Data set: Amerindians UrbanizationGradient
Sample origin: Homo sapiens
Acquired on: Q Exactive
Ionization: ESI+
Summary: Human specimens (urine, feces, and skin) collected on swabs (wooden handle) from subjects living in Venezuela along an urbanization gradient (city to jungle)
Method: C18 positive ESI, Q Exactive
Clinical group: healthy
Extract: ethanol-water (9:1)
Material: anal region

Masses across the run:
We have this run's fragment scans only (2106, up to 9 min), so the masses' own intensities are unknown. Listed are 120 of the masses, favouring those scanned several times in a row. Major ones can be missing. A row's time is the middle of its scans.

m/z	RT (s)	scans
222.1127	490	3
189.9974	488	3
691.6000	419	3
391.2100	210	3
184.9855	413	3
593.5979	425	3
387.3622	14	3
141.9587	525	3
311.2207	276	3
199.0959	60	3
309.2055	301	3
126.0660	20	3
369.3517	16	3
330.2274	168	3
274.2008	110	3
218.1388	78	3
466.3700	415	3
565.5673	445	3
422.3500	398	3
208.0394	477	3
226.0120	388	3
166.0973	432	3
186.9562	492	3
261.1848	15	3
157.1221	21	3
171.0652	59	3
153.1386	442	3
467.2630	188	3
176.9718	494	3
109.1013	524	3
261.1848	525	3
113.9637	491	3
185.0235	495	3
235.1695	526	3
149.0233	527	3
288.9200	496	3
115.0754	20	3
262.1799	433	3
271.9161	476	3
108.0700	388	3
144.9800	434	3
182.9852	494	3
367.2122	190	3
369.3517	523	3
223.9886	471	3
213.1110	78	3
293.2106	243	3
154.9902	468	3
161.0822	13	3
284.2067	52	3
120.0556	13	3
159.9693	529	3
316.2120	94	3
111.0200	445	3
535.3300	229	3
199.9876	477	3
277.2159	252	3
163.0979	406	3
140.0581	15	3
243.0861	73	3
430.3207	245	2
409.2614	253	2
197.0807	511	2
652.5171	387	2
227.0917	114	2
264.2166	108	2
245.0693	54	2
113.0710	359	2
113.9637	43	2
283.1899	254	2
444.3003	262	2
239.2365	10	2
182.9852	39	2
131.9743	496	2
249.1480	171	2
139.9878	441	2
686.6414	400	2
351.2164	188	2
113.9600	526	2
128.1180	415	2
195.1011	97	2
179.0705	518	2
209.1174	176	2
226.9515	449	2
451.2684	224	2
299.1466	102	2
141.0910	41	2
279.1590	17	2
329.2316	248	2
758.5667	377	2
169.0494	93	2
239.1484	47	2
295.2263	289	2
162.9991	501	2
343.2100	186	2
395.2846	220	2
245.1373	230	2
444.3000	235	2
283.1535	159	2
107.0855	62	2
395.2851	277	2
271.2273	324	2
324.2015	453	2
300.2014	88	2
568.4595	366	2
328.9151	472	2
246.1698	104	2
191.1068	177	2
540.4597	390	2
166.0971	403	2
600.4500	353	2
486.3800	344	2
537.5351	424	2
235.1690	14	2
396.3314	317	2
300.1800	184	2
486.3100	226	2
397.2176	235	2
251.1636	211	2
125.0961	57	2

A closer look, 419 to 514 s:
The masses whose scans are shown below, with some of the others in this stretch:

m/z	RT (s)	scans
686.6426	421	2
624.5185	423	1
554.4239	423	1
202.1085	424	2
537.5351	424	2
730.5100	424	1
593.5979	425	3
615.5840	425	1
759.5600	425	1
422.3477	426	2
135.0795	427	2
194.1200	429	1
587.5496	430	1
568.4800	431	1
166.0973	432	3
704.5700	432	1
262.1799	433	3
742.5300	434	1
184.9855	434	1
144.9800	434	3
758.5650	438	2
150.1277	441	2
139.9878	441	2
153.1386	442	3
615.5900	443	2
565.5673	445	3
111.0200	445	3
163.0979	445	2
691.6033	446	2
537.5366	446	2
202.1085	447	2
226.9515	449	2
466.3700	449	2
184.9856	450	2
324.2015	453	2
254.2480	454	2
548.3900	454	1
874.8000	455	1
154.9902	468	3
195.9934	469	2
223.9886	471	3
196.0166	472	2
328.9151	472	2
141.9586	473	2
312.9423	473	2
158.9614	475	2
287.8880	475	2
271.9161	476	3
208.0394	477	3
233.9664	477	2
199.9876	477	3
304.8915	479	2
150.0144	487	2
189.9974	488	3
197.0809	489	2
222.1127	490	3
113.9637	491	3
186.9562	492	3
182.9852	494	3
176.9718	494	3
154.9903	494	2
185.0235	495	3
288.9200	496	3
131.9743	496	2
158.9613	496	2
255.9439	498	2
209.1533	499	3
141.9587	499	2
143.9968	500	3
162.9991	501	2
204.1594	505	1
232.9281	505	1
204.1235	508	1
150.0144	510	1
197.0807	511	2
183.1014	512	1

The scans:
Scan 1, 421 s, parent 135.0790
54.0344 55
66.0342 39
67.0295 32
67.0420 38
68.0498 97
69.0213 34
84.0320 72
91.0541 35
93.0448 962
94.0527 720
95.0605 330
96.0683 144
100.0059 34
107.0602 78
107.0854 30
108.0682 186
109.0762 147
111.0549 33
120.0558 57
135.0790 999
Precursor loses HCN to 108.0682. By mass alone: 107.0602 C6H7N2+, 95.0605 C5H7N2+, 93.0448 C5H5N2+, 68.0498 C4H6N+. Formula: undetermined. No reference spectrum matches.

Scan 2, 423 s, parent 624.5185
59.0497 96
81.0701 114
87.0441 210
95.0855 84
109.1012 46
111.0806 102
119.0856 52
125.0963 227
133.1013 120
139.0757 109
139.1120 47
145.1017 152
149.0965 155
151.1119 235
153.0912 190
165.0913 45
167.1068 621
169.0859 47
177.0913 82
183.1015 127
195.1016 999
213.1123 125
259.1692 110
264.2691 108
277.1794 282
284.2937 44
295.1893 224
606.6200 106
Best ion formula, uncertain: C37H70NO6+.
Assigned peaks:
59.0497 C3H7O+
81.0701 C6H9+
87.0441 C4H7O2+
95.0855 C7H11+
109.1012 C8H13+
111.0806 C7H11O+
119.0856 C9H11+
139.0757 C8H11O2+
139.1120 C9H15O+
145.1017 C11H13+
149.0965 C10H13O+
151.1119 C10H15O+
153.0912 C9H13O2+
165.0913 C10H13O2+
167.1068 C10H15O2+
169.0859 C9H13O3+
177.0913 C11H13O2+
183.1015 C10H15O3+
195.1016 C11H15O3+
213.1123 C11H17O4+
259.1692 C17H23O2+
264.2691 C18H34N+
277.1794 C17H25O3+
284.2937 C18H38NO+
295.1893 C17H27O4+

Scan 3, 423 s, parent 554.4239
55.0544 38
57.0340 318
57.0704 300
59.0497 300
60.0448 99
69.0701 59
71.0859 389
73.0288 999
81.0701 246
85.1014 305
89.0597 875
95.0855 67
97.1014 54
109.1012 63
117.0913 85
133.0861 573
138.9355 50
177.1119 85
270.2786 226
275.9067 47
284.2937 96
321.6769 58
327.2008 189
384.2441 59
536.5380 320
Best ion formula, uncertain: C28H60NO9+. A better scan would help confirm this.
Assigned peaks:
57.0340 C3H5O+
57.0704 C4H9+
59.0497 C3H7O+
69.0701 C5H9+
71.0859 C5H11+
73.0288 C3H5O2+
81.0701 C6H9+
85.1014 C6H13+
89.0597 C4H9O2+
95.0855 C7H11+
97.1014 C7H13+
109.1012 C8H13+
117.0913 C6H13O2+
177.1119 C8H17O4+
270.2786 C17H36NO+
284.2937 C18H38NO+
327.2008 C14H31O8+

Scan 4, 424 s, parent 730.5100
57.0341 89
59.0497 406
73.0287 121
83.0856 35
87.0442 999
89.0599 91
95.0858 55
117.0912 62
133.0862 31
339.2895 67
By mass alone: 95.0858 C7H11+, 89.0599 C4H9O2+, 87.0442 C4H7O2+, 73.0287 C3H5O2+, 59.0497 C3H7O+, 57.0341 C3H5O+. Tentative formulas, best first: C39H72NO11+ 0.40. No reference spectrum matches.

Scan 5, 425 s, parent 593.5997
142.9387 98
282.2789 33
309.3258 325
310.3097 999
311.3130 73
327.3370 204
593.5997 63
Likely CCCCCCCCCCCCCCCCCC(=O)NCCNC(=O)CCCCCCCCCCCCCCCCC or a close isomer (C38H76N2O2, [M+H]+). Likely class: Fatty Acyls.
Assigned peaks:
309.3258 C20H41N2+
310.3097 C20H40NO+
327.3370 C20H43N2O+
593.5997 precursor

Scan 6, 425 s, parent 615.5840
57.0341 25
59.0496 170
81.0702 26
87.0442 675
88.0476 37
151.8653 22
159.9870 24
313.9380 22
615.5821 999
Appears at about the same time as scan 5, and the two masses fit one molecule, C38H76N2O2, as [M+H]+ there and [M+Na]+ here. [M+Na]+ of C38H76N2O2; a weak lead is CCCCCCCCCCCCCCCCCC(=O)NCCNC(=O)CCCCCCCCCCCCCCCCC or something close to it. Likely class: Fatty Acyls. This ion alone may not settle the call.
Assigned peaks:
59.0496 C3H7O+
87.0442 C4H7O2+
615.5821 precursor

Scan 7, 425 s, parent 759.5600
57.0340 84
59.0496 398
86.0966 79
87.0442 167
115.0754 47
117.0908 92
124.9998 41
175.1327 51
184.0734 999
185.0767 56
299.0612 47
By mass alone: 87.0442 C4H7O2+, 86.0966 C5H12N+, 59.0496 C3H7O+, 57.0340 C3H5O+. Formula: undetermined. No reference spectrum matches.

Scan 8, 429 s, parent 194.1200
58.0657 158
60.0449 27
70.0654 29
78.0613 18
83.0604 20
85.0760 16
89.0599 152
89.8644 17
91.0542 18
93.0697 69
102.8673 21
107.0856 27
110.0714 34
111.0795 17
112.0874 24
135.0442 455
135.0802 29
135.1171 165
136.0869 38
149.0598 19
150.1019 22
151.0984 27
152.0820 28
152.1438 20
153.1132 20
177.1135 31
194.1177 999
Ion C11H16NO2+, likely [M+H]+ of C11H15NO2; structure open.
Assigned peaks:
58.0657 C3H8N+ (loss of C8H8O2)
60.0449 C2H6NO+ (loss of C9H10O)
70.0654 C4H8N+ (loss of C7H8O2)
93.0697 C7H9+ (loss of C4H7NO2)
107.0856 C8H11+ (loss of C3H5NO2)
135.0442 C8H7O2+ (loss of C3H9N)
135.1171 C10H15+ (loss of CHNO2)
149.0598 C9H9O2+ (loss of C2H7N)
194.1177 precursor

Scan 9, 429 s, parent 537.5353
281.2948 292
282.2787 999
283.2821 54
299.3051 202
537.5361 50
[M+H]+ of C34H68N2O2; a weak lead is N-[2-(hexadecanoylamino)ethyl]hexadecanamide, CCCCCCCCCCCCCCCC(=O)NCCNC(=O)CCCCCCCCCCCCCCC or something close to it. Likely class: Fatty Acyls.
Assigned peaks:
281.2948 C18H37N2+
282.2787 C18H36NO+
299.3051 C18H39N2O+
537.5361 precursor

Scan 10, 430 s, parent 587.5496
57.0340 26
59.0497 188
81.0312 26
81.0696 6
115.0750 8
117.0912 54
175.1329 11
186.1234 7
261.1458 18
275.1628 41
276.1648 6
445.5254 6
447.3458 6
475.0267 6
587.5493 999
[M+Na]+ of C36H72N2O2; a weak lead is N-[2-(hexadecanoylamino)ethyl]octadecanamide, CCCCCCCCCCCCCCCCCC(=O)NCCNC(=O)CCCCCCCCCCCCCCC or something close to it. This ion alone may not settle the call.
Assigned peaks:
57.0340 C3H5O+
59.0497 C3H7O+
81.0312 C3H6NaO+
115.0750 C6H11O2+
117.0912 C6H13O2+
587.5493 precursor

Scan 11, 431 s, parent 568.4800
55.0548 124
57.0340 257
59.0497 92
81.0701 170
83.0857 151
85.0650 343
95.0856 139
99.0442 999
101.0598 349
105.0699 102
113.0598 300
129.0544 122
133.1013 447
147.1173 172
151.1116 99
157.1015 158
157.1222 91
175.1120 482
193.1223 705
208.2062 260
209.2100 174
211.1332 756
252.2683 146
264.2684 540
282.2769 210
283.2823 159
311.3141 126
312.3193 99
By mass alone: 157.1015 C12H13+, 147.1173 C11H15+, 105.0699 C8H9+, 95.0856 C7H11+, 83.0857 C6H11+, 81.0701 C6H9+, 59.0497 C3H7O+, 57.0340 C3H5O+, 55.0548 C4H7+. Formula: undetermined. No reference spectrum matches.

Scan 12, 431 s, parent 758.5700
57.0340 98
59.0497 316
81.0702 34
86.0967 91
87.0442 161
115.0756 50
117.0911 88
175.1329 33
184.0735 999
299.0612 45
[M+H]+ of PC 34:2, C42H80NO8P (rule-based lipid annotation). Only the total of carbons and double bonds is known.
Assigned peaks:
57.0340 C3H5O+
59.0497 C3H7O+
86.0967 C5H12N+
87.0442 C4H7O2+
115.0756 C6H11O2+
117.0911 C6H13O2+
184.0735 C5H15NO4P+

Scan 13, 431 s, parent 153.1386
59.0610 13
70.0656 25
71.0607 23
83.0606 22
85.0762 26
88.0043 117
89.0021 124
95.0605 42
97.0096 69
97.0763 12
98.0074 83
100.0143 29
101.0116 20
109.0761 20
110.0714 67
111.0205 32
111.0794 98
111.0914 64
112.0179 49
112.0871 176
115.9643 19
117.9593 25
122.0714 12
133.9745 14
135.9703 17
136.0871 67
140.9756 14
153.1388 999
Best ion formula, uncertain: C9H17N2+. This ion alone may not settle the call.

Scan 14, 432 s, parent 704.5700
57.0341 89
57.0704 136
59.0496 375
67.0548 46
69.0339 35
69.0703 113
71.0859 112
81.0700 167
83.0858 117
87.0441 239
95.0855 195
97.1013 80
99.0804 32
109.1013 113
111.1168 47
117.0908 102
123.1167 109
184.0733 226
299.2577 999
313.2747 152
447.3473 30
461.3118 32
By mass alone: 123.1167 C9H15+, 109.1013 C8H13+, 97.1013 C7H13+, 95.0855 C7H11+, 87.0441 C4H7O2+, 83.0858 C6H11+, 81.0700 C6H9+, 71.0859 C5H11+, 69.0703 C5H9+, 59.0496 C3H7O+, 57.0704 C4H9+, 57.0341 C3H5O+. Tentative formulas, best first: C39H78NO9+ 0.30. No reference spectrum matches.

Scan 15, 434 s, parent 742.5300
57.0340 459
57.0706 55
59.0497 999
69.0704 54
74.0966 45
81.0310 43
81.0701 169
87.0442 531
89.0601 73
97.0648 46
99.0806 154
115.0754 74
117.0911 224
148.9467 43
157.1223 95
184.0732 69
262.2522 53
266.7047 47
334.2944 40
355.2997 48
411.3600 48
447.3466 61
By mass alone: 89.0601 C4H9O2+, 87.0442 C4H7O2+, 81.0701 C6H9+, 69.0704 C5H9+, 59.0497 C3H7O+, 57.0706 C4H9+, 57.0340 C3H5O+. Formula: undetermined. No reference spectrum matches.

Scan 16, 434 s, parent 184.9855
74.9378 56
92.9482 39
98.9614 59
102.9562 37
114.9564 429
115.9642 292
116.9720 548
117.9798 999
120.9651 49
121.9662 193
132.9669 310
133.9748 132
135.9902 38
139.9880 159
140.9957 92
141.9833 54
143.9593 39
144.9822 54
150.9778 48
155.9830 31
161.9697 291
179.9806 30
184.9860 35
Reads as inorganic or metal-containing ion.

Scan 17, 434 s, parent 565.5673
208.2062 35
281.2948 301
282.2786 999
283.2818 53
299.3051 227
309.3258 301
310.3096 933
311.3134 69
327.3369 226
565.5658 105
Likely N-[2-(hexadecanoylamino)ethyl]octadecanamide, CCCCCCCCCCCCCCCCCC(=O)NCCNC(=O)CCCCCCCCCCCCCCC or a close isomer (C36H72N2O2, [M+H]+). Likely class: Fatty Acyls.
Assigned peaks:
281.2948 C18H37N2+
282.2786 C18H36NO+
299.3051 C18H39N2O+
309.3258 C20H41N2+
310.3096 C20H40NO+
327.3369 C20H43N2O+
565.5658 precursor

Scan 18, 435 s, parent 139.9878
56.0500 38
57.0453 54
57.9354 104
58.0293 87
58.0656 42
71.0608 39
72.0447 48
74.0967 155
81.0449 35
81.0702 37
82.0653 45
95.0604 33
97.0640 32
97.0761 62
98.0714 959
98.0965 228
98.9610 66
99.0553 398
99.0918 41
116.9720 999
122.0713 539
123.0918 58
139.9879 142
Reads as inorganic or metal-containing ion. A better scan would help confirm this.

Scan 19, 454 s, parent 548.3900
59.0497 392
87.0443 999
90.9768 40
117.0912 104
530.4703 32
By mass alone: 87.0443 C4H7O2+, 59.0497 C3H7O+. Tentative formulas, best first: C27H54N3O8+ 0.18. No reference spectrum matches.

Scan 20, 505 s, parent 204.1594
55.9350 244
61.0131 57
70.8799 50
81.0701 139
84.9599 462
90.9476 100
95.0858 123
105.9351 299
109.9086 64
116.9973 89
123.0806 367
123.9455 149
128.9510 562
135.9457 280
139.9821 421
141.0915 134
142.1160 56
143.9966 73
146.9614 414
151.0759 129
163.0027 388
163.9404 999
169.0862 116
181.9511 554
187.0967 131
Best ion formula, uncertain: C10H22NO3+. Some main peaks are unassigned, so the spectrum may be mixed.

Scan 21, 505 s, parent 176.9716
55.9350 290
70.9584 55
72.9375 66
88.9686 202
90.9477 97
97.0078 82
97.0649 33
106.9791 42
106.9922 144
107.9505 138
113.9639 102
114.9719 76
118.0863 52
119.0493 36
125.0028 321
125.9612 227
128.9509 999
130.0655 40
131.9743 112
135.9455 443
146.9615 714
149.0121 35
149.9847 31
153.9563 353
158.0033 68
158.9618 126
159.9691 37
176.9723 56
Reads as inorganic or metal-containing ion.

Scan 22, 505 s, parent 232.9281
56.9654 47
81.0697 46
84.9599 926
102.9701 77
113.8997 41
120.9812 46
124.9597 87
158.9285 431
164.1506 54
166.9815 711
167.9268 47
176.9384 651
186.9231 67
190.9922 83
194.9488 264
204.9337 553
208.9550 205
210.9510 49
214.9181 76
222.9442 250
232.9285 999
Reads as inorganic or metal-containing ion.

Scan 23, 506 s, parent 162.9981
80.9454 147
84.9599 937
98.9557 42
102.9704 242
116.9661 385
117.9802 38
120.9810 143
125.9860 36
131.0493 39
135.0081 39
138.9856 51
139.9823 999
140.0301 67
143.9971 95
Reads as inorganic or metal-containing ion. A better scan would help confirm this.

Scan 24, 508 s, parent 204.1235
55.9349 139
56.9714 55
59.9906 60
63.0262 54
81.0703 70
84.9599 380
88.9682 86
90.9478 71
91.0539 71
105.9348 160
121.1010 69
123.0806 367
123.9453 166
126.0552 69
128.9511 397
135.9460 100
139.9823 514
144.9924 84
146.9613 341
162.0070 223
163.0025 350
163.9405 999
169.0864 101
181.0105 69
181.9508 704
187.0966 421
Ion C9H18NO4+, likely [M+NH4]+ of C9H14O4; structure open. Some main peaks are unassigned, so the spectrum may be mixed.

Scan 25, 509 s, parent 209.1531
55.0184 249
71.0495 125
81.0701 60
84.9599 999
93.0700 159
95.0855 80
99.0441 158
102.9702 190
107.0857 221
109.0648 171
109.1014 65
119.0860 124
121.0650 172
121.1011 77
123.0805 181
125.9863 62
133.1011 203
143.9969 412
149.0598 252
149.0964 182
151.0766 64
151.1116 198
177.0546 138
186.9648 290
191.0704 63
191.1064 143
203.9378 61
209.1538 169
Ion C13H21O2+, likely [M+H]+ of C13H20O2; structure open.

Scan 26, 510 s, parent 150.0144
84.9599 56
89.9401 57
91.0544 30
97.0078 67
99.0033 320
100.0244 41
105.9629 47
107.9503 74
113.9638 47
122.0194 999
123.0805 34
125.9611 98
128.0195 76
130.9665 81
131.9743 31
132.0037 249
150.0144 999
Precursor loses H2O to 132.0037, CO to 122.0194. Formula: undetermined. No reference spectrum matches.

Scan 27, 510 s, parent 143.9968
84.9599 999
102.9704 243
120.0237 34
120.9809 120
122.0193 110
Reads as inorganic or metal-containing ion.

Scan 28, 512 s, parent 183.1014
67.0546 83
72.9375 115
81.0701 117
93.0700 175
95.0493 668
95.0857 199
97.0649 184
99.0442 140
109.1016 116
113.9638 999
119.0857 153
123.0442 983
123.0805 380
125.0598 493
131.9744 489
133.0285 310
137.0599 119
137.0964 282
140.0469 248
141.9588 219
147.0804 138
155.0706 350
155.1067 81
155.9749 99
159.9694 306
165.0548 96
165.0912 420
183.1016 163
Ion C10H15O3+, likely [M+H]+ of C10H14O3; structure open.
Assigned peaks:
67.0546 C5H7+ (loss of C5H8O3)
81.0701 C6H9+ (loss of C4H6O3)
93.0700 C7H9+ (loss of C3H6O3)
95.0493 C6H7O+ (loss of C4H8O2)
95.0857 C7H11+ (loss of C3H4O3)
97.0649 C6H9O+ (loss of C4H6O2)
99.0442 C5H7O2+ (loss of C5H8O)
109.1016 C8H13+ (loss of C2H2O3)
119.0857 C9H11+ (loss of CH2O2 + H2O)
123.0442 C7H7O2+ (loss of C3H8O)
125.0598 C7H9O2+ (loss of C3H6O)
137.0599 C8H9O2+ (loss of C2H6O)
137.0964 C9H13O+ (loss of CH2O2)
140.0469 C7H8O3+•
147.0804 C10H11O+ (loss of 2 H2O)
155.0706 C8H11O3+ (loss of C2H4)
155.1067 C9H15O2+ (loss of CO)
165.0912 C10H13O2+ (loss of H2O)
183.1016 precursor

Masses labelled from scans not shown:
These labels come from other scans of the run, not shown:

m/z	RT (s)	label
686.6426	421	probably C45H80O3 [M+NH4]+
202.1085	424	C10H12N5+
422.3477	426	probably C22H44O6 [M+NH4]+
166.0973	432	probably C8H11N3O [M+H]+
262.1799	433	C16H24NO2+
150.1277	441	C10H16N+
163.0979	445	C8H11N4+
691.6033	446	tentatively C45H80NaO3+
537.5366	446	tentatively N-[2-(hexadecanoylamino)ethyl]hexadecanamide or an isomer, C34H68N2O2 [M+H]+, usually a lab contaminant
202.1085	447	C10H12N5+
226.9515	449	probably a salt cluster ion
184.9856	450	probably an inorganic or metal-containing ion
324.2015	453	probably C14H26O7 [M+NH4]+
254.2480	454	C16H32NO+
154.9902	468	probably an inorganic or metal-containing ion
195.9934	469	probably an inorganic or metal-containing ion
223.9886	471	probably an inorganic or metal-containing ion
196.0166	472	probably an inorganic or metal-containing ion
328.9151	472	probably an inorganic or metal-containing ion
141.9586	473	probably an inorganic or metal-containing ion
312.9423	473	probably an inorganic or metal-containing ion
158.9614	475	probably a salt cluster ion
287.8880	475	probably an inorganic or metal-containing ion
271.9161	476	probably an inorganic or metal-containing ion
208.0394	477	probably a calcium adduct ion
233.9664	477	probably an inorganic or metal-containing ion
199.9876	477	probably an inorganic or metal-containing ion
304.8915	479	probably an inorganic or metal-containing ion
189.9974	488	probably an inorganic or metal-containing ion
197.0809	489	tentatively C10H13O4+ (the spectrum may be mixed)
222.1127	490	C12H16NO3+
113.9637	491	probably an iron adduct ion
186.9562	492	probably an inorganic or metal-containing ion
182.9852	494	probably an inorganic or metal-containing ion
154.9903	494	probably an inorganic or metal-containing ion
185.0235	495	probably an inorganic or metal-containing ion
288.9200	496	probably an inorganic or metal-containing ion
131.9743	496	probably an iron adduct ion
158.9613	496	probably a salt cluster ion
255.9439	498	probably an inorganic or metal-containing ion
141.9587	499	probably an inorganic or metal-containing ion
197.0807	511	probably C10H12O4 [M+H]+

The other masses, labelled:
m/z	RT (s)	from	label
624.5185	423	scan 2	tentatively C37H70NO6+
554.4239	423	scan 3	tentatively C28H60NO9+
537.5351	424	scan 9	tentatively N-[2-(hexadecanoylamino)ethyl]hexadecanamide or an isomer, C34H68N2O2 [M+H]+, usually a lab contaminant
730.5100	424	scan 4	not assigned
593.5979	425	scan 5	likely CCCCCCCCCCCCCCCCCC(=O)NCCNC(=O)CCCCCCCCCCCCCCCCC or an isomer, C38H76N2O2 [M+H]+, usually a lab contaminant
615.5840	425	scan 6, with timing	probably [M+Na]+ of the molecule that gives 593.5979 (C38H76N2O2), usually a lab contaminant
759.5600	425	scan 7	not assigned
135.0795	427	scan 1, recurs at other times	not assigned (perhaps background, or a peak's tail)
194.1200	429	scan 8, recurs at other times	probably C11H15NO2 [M+H]+ (perhaps background, or a peak's tail)
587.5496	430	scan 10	tentatively N-[2-(hexadecanoylamino)ethyl]octadecanamide or an isomer, C36H72N2O2 [M+Na]+, usually a lab contaminant
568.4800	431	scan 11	not assigned
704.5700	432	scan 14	not assigned
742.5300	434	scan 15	not assigned
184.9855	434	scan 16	probably an inorganic or metal-containing ion
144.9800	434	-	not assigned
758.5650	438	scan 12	PC 34:2, C42H80NO8P [M+H]+
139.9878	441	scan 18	probably an inorganic or metal-containing ion
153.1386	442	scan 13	tentatively C9H17N2+
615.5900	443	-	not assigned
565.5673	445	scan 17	likely N-[2-(hexadecanoylamino)ethyl]octadecanamide or an isomer, C36H72N2O2 [M+H]+, usually a lab contaminant
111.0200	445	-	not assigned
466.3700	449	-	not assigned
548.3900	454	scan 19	not assigned
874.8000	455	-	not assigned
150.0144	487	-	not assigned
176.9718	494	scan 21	probably an inorganic or metal-containing ion
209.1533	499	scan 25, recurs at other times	probably C13H20O2 [M+H]+ (perhaps background, or a peak's tail)
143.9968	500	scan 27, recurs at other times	probably an inorganic or metal-containing ion (perhaps background, or a peak's tail)
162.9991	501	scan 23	probably an inorganic or metal-containing ion
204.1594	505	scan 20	tentatively C10H22NO3+ (the spectrum may be mixed)
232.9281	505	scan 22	probably an inorganic or metal-containing ion
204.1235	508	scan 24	probably C9H14O4 [M+NH4]+ (the spectrum may be mixed)
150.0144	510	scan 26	not assigned
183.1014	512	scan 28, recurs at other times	probably C10H14O3 [M+H]+ (perhaps background, or a peak's tail)

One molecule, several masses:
- At 425 s, 2 masses probably come from one molecule, likely CCCCCCCCCCCCCCCCCC(=O)NCCNC(=O)CCCCCCCCCCCCCCCCC or an isomer (C38H76N2O2), usually a lab contaminant: 593.5979 [M+H]+ and 615.5840 [M+Na]+.